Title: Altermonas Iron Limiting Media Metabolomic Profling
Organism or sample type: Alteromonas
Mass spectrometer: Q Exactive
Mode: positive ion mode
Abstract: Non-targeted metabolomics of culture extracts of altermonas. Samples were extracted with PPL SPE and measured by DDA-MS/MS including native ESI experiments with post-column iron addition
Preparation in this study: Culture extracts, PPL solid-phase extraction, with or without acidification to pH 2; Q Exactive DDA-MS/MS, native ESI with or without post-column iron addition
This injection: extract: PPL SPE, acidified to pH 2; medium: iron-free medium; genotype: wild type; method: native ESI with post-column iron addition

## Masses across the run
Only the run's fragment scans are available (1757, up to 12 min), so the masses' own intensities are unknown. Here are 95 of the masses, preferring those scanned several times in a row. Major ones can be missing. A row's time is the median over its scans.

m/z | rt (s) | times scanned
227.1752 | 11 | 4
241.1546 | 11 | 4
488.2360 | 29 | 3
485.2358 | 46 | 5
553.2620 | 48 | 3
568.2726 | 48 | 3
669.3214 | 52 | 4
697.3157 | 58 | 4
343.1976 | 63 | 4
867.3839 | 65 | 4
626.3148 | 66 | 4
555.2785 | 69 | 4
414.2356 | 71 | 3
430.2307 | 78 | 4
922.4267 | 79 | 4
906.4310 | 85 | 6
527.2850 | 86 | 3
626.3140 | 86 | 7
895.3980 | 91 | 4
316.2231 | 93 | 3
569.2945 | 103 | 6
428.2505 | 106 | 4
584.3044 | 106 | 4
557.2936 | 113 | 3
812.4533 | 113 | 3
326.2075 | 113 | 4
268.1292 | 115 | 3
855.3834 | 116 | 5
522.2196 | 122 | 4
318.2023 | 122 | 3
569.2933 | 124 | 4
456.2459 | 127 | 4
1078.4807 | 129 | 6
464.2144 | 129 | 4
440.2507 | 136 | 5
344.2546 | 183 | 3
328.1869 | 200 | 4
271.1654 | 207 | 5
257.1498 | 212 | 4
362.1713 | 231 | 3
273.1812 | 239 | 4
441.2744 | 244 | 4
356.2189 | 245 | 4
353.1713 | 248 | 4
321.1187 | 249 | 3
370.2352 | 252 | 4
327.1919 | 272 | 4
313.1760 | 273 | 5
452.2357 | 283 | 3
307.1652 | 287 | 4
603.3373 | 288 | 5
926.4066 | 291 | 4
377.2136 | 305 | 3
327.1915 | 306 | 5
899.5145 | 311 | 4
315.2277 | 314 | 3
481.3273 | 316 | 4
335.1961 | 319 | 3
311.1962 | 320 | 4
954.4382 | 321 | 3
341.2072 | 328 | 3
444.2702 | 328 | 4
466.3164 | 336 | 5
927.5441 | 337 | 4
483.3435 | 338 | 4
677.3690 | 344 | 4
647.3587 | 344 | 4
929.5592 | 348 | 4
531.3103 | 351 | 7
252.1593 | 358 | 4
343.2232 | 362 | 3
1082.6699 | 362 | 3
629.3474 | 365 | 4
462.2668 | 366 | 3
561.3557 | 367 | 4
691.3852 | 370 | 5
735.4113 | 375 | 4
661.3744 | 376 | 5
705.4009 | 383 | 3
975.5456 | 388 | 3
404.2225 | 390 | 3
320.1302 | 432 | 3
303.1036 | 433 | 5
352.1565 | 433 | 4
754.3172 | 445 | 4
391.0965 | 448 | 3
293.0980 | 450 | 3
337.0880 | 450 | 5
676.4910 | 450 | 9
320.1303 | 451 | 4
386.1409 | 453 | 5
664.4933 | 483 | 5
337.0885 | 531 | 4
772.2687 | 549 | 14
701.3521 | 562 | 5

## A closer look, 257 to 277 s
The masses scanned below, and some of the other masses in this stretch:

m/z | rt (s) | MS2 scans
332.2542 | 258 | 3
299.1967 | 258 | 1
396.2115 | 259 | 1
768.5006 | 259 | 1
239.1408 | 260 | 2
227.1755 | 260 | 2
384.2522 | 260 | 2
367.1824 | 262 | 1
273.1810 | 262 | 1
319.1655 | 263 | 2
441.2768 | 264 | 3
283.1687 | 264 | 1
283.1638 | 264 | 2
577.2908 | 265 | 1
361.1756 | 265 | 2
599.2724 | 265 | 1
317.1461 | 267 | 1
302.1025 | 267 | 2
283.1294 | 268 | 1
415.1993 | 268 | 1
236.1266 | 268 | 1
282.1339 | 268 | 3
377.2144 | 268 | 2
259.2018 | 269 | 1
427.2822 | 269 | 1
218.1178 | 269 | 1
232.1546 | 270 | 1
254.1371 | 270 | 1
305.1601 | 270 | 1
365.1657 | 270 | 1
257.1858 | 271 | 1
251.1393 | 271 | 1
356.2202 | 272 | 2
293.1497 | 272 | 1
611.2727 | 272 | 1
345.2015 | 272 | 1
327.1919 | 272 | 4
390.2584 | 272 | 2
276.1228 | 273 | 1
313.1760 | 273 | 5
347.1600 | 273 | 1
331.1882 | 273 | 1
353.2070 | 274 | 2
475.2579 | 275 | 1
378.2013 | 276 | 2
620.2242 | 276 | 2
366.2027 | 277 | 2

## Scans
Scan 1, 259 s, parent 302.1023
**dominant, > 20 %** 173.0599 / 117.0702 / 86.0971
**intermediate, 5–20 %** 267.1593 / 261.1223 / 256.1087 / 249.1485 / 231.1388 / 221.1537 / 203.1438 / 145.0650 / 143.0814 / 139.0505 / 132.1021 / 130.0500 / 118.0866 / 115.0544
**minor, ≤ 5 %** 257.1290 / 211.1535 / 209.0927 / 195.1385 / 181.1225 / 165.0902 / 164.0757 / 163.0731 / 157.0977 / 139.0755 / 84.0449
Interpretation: Best ion formula, uncertain: C16H16NO5+.
Peak assignments:
  115.0544: C9H7+
  117.0702: C9H9+
  130.0500: C5H8NO3+
  139.0755: C8H11O2+
  145.0650: C10H9O+
  165.0902: C10H13O2+
  173.0599: C11H9O2+

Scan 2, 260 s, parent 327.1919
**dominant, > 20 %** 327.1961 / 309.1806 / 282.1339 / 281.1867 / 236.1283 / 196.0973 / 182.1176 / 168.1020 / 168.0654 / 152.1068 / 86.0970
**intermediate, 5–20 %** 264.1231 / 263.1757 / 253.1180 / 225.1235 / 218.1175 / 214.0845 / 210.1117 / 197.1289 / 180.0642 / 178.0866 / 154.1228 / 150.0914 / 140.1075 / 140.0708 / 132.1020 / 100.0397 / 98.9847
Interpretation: C16H27N2O5+; most likely C16H26N2O5 as [M+H]+. No structure assigned.
Peak assignments:
  86.0970: C5H12N+
  100.0397: C4H6NO2+
  132.1020: C6H14NO2+
  140.0708: C7H10NO2+
  140.1075: C8H14NO+
  150.0914: C9H12NO+
  152.1068: C9H14NO+
  154.1228: C9H16NO+
  168.0654: C8H10NO3+
  168.1020: C9H14NO2+
  178.0866: C10H12NO2+
  182.1176: C10H16NO2+
  196.0973: C10H14NO3+
  197.1289: C10H17N2O2+
  210.1117: C11H16NO3+
  218.1175: C13H16NO2+
  225.1235: C11H17N2O3+
  236.1283: C13H18NO3+
  253.1180: C12H17N2O4+
  263.1757: C15H23N2O2+
  264.1231: C14H18NO4+
  281.1867: C15H25N2O3+
  282.1339: C14H20NO5+
  309.1806: C16H25N2O4+

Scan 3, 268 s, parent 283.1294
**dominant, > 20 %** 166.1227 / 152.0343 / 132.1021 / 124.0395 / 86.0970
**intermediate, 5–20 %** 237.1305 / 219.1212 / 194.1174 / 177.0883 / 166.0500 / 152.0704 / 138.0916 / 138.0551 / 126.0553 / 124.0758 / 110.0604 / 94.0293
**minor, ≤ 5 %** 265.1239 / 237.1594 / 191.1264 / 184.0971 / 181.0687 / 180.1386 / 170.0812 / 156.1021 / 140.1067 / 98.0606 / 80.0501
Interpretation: C13H19N2O5+; most likely C13H18N2O5 as [M+H]+. No structure assigned.
Peak assignments:
  86.0970: C5H12N+
  94.0293: C5H4NO+
  110.0604: C6H8NO+
  124.0395: C6H6NO2+
  124.0758: C7H10NO+
  126.0553: C6H8NO2+
  132.1021: C6H14NO2+
  138.0551: C7H8NO2+
  138.0916: C8H12NO+
  152.0343: C7H6NO3+
  152.0704: C8H10NO2+
  166.0500: C8H8NO3+
  166.1227: C10H16NO+
  170.0812: C8H12NO3+
  180.1386: C11H18NO+
  194.1174: C11H16NO2+

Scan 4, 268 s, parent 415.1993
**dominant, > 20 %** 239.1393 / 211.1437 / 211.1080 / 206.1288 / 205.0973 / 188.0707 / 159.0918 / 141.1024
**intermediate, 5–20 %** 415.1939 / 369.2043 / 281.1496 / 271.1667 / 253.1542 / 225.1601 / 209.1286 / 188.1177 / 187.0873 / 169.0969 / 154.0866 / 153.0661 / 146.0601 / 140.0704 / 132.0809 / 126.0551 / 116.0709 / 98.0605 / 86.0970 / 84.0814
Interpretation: C21H27N4O5+; most likely C21H26N4O5 as [M+H]+. No structure assigned.
Chance of each structure for C21H26N4O5 [M+H]+:
  CC(C)CC1NC(=O)C(CC(=O)NC(Cc2c[nH]c3ccccc23)C(=O)O)NC1=O (in silico): 13%
  not listed: 87%
Peak assignments:
  84.0814: C5H10N+
  86.0970: C5H12N+
  98.0605: C5H8NO+
  116.0709: C5H10NO2+
  126.0551: C6H8NO2+
  132.0809: C9H10N+
  140.0704: C7H10NO2+
  141.1024: C7H13N2O+
  146.0601: C9H8NO+
  153.0661: C7H9N2O2+
  154.0866: C8H12NO2+
  159.0918: C10H11N2+
  169.0969: C8H13N2O2+
  187.0873: C11H11N2O+
  188.0707: C11H10NO2+
  188.1177: C11H14N3+
  205.0973: C11H13N2O2+
  206.1288: C11H16N3O+
  209.1286: C11H17N2O2+
  211.1080: C10H15N2O3+
  211.1437: C11H19N2O2+
  225.1601: C12H21N2O2+
  239.1393: C12H19N2O3+
  253.1542: C13H21N2O3+
  271.1667: C13H23N2O4+
  281.1496: C14H21N2O4+
  415.1939: C21H27N4O5+ (precursor)

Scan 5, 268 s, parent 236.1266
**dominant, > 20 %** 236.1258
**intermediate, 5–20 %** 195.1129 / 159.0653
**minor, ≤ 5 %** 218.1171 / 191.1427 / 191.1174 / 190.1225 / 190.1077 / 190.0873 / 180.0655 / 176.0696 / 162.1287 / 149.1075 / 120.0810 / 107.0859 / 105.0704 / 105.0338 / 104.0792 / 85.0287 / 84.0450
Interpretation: Best ion formula, uncertain: C11H19NNaO3+. This ion alone may not settle the call.

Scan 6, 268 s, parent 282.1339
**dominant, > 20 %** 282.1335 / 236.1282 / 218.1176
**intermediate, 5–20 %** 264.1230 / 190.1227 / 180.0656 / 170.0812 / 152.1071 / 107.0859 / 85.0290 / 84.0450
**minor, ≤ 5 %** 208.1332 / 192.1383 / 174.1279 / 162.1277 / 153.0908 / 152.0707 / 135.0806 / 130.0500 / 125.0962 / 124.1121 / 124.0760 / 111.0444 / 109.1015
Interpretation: Ion formula C14H20NO5+; adduct and structure open. Likely class: Carboxylic acids and derivatives.
Peak assignments:
  84.0450: C4H6NO+
  85.0290: C4H5O2+
  107.0859: C8H11+
  152.1071: C9H14NO+
  170.0812: C8H12NO3+
  180.0656: C9H10NO3+
  190.1227: C12H16NO+
  218.1176: C13H16NO2+
  236.1282: C13H18NO3+
  264.1230: C14H18NO4+
  282.1335: C14H20NO5+ (precursor)

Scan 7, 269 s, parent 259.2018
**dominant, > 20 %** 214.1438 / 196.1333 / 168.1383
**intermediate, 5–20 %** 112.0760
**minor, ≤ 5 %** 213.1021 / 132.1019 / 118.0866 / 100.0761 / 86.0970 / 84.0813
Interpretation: Best ion formula, uncertain: C13H27N2O3+.
Peak assignments:
  112.0760: C6H10NO+
  168.1383: C10H18NO+
  196.1333: C11H18NO2+
  214.1438: C11H20NO3+

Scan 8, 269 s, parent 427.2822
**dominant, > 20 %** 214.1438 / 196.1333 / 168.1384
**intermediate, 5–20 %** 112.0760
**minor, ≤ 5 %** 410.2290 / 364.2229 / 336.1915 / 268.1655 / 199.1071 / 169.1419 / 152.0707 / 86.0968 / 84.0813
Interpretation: Possibly a dimer of the ion at 214.1438. By mass alone: 112.0760 C6H10NO+. Candidate ion formulas, none certain: C22H39N2O6+, score 0.10. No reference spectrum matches.

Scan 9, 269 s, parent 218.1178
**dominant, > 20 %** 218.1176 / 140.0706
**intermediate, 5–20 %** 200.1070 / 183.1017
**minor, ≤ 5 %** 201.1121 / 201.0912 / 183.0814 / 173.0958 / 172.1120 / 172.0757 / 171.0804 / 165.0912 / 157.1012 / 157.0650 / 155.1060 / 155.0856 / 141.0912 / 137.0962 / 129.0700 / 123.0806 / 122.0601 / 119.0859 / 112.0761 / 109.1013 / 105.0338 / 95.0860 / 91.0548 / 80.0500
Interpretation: C13H16NO2+; most likely C13H15NO2 as [M+H]+. No structure assigned.
Chance of each structure for C13H15NO2 [M+H]+:
  3-benzoylazepan-2-one, O=C1NCCCCC1C(=O)c1ccccc1: 35%
  3-phenacylpiperidin-2-one, O=C(CC1CCCNC1=O)c1ccccc1 (in silico): 4%
  not listed: 61%
Peak assignments:
  91.0548: C7H7+
  95.0860: C7H11+
  105.0338: C7H5O+
  109.1013: C8H13+
  112.0761: C6H10NO+
  122.0601: C7H8NO+
  129.0700: C10H9+
  137.0962: C9H13O+
  140.0706: C7H10NO2+
  155.0856: C12H11+
  165.0912: C10H13O2+
  172.1120: C12H14N+
  200.1070: C13H14NO+
  201.0912: C13H13O2+
  218.1176: C13H16NO2+ (precursor)

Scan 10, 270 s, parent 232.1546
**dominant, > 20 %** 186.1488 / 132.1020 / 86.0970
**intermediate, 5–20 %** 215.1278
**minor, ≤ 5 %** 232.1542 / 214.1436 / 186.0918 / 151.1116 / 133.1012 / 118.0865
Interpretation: Ion formula C11H22NO4+; adduct and structure open. Likely class: Carboxylic acids and derivatives.
Peak assignments:
  86.0970: C5H12N+
  132.1020: C6H14NO2+
  186.1488: C10H20NO2+
  215.1278: C11H19O4+
  232.1542: C11H22NO4+ (precursor)

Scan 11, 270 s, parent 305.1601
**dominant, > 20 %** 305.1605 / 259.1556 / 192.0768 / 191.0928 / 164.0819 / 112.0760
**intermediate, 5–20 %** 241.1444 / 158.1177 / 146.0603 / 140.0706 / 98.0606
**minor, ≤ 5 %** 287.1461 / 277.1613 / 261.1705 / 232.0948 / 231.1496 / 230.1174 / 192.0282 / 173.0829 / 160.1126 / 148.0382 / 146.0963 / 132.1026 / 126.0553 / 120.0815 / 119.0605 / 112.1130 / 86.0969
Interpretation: Best ion formula, uncertain: C15H21N4O3+.
Peak assignments:
  86.0969: C5H12N+
  98.0606: C5H8NO+
  112.0760: C6H10NO+
  140.0706: C7H10NO2+
  146.0603: C9H8NO+
  146.0963: C10H12N+
  158.1177: C8H16NO2+
  164.0819: C8H10N3O+
  191.0928: C9H11N4O+
  192.0768: C9H10N3O2+
  241.1444: C14H17N4+
  259.1556: C14H19N4O+
  261.1705: C14H21N4O+
  305.1605: C15H21N4O3+ (precursor)

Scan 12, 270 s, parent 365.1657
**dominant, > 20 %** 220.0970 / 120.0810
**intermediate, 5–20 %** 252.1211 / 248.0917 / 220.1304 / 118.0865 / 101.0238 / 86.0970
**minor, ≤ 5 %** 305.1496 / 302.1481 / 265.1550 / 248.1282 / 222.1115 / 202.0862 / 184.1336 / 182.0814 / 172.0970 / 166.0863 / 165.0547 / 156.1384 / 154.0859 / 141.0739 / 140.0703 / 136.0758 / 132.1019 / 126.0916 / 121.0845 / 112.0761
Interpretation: By mass alone: 120.0810 C8H10N+, 118.0865 C5H12NO2+, 101.0238 C4H5O3+, 86.0970 C5H12N+. Possible markers: 120.0810 (phenylalanine immonium), 86.0970 (leucine or isoleucine immonium). Formula: undetermined. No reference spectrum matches.

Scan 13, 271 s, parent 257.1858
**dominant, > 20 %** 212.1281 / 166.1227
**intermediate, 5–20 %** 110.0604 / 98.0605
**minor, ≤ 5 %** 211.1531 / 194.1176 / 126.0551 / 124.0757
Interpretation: Best ion formula, uncertain: C13H25N2O3+.
Peak assignments:
  98.0605: C5H8NO+
  110.0604: C6H8NO+
  166.1227: C10H16NO+
  212.1281: C11H18NO3+

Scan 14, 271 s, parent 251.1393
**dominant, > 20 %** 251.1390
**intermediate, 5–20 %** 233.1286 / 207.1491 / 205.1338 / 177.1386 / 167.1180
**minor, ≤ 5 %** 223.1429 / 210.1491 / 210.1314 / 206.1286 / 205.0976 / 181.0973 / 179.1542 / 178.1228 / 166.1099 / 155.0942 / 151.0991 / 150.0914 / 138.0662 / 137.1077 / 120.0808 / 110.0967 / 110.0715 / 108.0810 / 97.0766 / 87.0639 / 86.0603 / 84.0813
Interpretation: C13H19N2O3+; most likely C13H18N2O3 as [M+H]+. No structure assigned.
Peak assignments:
  84.0813: C5H10N+
  86.0603: C4H8NO+
  97.0766: C5H9N2+
  108.0810: C7H10N+
  110.0967: C7H12N+
  120.0808: C8H10N+
  137.1077: C8H13N2+
  150.0914: C9H12NO+
  151.0991: C9H13NO+•
  167.1180: C9H15N2O+
  177.1386: C11H17N2+
  178.1228: C11H16NO+
  179.1542: C11H19N2+
  181.0973: C9H13N2O2+
  205.0976: C11H13N2O2+
  205.1338: C12H17N2O+
  207.1491: C12H19N2O+
  233.1286: C13H17N2O2+
  251.1390: C13H19N2O3+ (precursor)

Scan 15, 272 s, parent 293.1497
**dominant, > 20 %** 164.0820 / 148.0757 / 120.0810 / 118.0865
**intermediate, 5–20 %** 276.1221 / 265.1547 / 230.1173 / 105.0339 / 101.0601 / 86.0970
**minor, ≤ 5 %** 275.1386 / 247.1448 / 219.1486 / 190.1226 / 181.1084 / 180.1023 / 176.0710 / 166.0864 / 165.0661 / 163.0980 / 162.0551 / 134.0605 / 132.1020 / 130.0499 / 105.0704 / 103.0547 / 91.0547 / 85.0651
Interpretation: C15H21N2O4+; most likely C15H20N2O4 as [M+H]+. No structure assigned. Likely class: Carboxylic acids and derivatives.
Peak assignments:
  86.0970: C5H12N+
  101.0601: C5H9O2+
  105.0339: C7H5O+
  118.0865: C5H12NO2+
  120.0810: C8H10N+
  148.0757: C9H10NO+
  230.1173: C14H16NO2+
  265.1547: C14H21N2O3+
  276.1221: C15H18NO4+

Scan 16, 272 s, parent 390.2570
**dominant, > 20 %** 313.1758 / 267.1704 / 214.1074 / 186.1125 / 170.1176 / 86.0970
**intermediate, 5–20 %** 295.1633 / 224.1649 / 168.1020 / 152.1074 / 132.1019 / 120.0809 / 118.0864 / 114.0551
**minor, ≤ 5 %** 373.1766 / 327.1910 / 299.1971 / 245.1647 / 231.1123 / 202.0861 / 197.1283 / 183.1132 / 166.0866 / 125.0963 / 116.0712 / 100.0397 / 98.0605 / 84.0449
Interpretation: By mass alone: 152.1074 C9H14NO+, 120.0809 C8H10N+, 118.0864 C5H12NO2+, 114.0551 C5H8NO2+, 86.0970 C5H12N+. Possible markers: 86.0970 (leucine or isoleucine immonium). Formula: undetermined. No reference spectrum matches.

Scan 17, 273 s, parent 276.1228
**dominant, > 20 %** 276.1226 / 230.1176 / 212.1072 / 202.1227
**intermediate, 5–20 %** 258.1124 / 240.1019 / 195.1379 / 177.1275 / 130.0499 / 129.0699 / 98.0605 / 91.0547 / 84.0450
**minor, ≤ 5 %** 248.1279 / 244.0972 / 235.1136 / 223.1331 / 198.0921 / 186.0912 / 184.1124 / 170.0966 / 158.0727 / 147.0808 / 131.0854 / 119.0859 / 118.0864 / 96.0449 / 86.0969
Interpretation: Comes out with scan 15, and together they fit one molecule, C15H20N2O4, as [M+H]+ there and [M+H-NH3]+ here. That would make the ion C15H18NO4+.
Peak assignments:
  84.0450: C4H6NO+
  86.0969: C5H12N+
  91.0547: C7H7+
  98.0605: C5H8NO+
  129.0699: C10H9+
  130.0499: C5H8NO3+
  177.1275: C12H17O+
  202.1227: C13H16NO+
  212.1072: C14H14NO+
  230.1176: C14H16NO2+
  240.1019: C15H14NO2+
  258.1124: C15H16NO3+
  276.1226: C15H18NO4+ (precursor)

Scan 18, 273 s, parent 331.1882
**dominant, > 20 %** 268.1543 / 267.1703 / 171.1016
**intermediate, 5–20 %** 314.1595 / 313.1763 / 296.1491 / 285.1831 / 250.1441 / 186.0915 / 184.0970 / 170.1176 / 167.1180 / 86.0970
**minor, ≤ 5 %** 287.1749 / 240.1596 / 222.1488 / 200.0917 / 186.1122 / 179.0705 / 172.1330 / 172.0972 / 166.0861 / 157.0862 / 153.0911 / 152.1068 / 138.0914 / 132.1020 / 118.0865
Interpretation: Best ion formula, uncertain: C15H27N2O6+. A better scan would help confirm this.
Peak assignments:
  86.0970: C5H12N+
  153.0911: C9H13O2+
  167.1180: C9H15N2O+
  170.1176: C9H16NO2+
  171.1016: C9H15O3+
  184.0970: C9H14NO3+
  186.0915: C12H12NO+
  250.1441: C14H20NO3+
  267.1703: C14H23N2O3+
  268.1543: C14H22NO4+
  296.1491: C15H22NO5+
  313.1763: C15H25N2O5+
  314.1595: C15H24NO6+

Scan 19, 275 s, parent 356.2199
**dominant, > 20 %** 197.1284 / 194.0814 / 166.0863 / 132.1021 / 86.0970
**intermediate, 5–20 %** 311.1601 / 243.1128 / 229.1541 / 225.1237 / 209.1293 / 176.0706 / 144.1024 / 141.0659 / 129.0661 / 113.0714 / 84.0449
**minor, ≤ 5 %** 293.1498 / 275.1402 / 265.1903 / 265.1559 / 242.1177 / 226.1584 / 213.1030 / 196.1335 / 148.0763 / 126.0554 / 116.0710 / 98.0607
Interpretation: Ion formula C17H30N3O5+; adduct and structure open.
Peak assignments:
  84.0449: C4H6NO+
  86.0970: C5H12N+
  98.0607: C5H8NO+
  113.0714: C5H9N2O+
  126.0554: C6H8NO2+
  129.0661: C5H9N2O2+
  132.1021: C6H14NO2+
  141.0659: C6H9N2O2+
  144.1024: C7H14NO2+
  148.0763: C9H10NO+
  166.0863: C9H12NO2+
  176.0706: C10H10NO2+
  194.0814: C10H12NO3+
  197.1284: C10H17N2O2+
  209.1293: C11H17N2O2+
  225.1237: C11H17N2O3+
  226.1584: C16H20N+
  229.1541: C11H21N2O3+
  243.1128: C14H15N2O2+
  293.1498: C15H21N2O4+
  311.1601: C15H23N2O5+

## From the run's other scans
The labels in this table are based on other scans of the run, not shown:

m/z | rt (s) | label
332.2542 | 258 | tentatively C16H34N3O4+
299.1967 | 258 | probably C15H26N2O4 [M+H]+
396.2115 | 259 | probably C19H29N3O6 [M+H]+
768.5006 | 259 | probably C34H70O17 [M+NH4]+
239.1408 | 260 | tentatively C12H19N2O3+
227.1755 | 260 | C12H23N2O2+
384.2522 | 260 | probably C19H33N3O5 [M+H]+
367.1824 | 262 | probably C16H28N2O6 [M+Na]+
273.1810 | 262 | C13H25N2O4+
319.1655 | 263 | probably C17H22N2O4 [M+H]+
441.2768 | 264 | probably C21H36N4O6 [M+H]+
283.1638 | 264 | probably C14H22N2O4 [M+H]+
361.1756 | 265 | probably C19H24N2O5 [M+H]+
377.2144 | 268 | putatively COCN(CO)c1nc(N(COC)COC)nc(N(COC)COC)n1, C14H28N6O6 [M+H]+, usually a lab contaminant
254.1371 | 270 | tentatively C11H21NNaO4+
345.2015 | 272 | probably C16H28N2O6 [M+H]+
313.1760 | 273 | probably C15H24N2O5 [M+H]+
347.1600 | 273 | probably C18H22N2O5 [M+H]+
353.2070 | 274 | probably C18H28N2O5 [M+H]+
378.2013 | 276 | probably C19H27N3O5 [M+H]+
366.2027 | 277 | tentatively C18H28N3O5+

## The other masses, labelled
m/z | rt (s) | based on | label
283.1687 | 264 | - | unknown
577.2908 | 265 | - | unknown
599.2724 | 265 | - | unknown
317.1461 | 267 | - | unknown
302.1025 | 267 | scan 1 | tentatively C16H16NO5+
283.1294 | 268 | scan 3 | probably C13H18N2O5 [M+H]+
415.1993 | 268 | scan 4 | probably C21H26N4O5 [M+H]+
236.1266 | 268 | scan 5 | tentatively C11H19NNaO3+
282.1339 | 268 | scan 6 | C14H20NO5+
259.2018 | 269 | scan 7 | tentatively C13H27N2O3+
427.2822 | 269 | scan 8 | unknown
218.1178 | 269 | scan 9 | probably C13H15NO2 [M+H]+
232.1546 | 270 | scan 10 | C11H22NO4+
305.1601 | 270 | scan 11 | tentatively C15H21N4O3+
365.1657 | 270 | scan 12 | unknown
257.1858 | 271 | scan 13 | tentatively C13H25N2O3+
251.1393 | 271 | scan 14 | probably C13H18N2O3 [M+H]+
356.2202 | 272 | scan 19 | C17H30N3O5+
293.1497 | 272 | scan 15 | probably C15H20N2O4 [M+H]+
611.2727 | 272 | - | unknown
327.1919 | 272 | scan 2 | probably C16H26N2O5 [M+H]+
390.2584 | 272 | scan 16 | unknown
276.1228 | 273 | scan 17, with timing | probably [M+H-NH3]+ of the molecule that gives 293.1497 (C15H20N2O4)
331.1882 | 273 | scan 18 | tentatively C15H27N2O6+
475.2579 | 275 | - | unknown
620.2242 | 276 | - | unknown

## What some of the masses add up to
- At 272 s, 2 masses probably come from one molecule, C15H20N2O4: 293.1497 [M+H]+ and 276.1228 [M+H-NH3]+.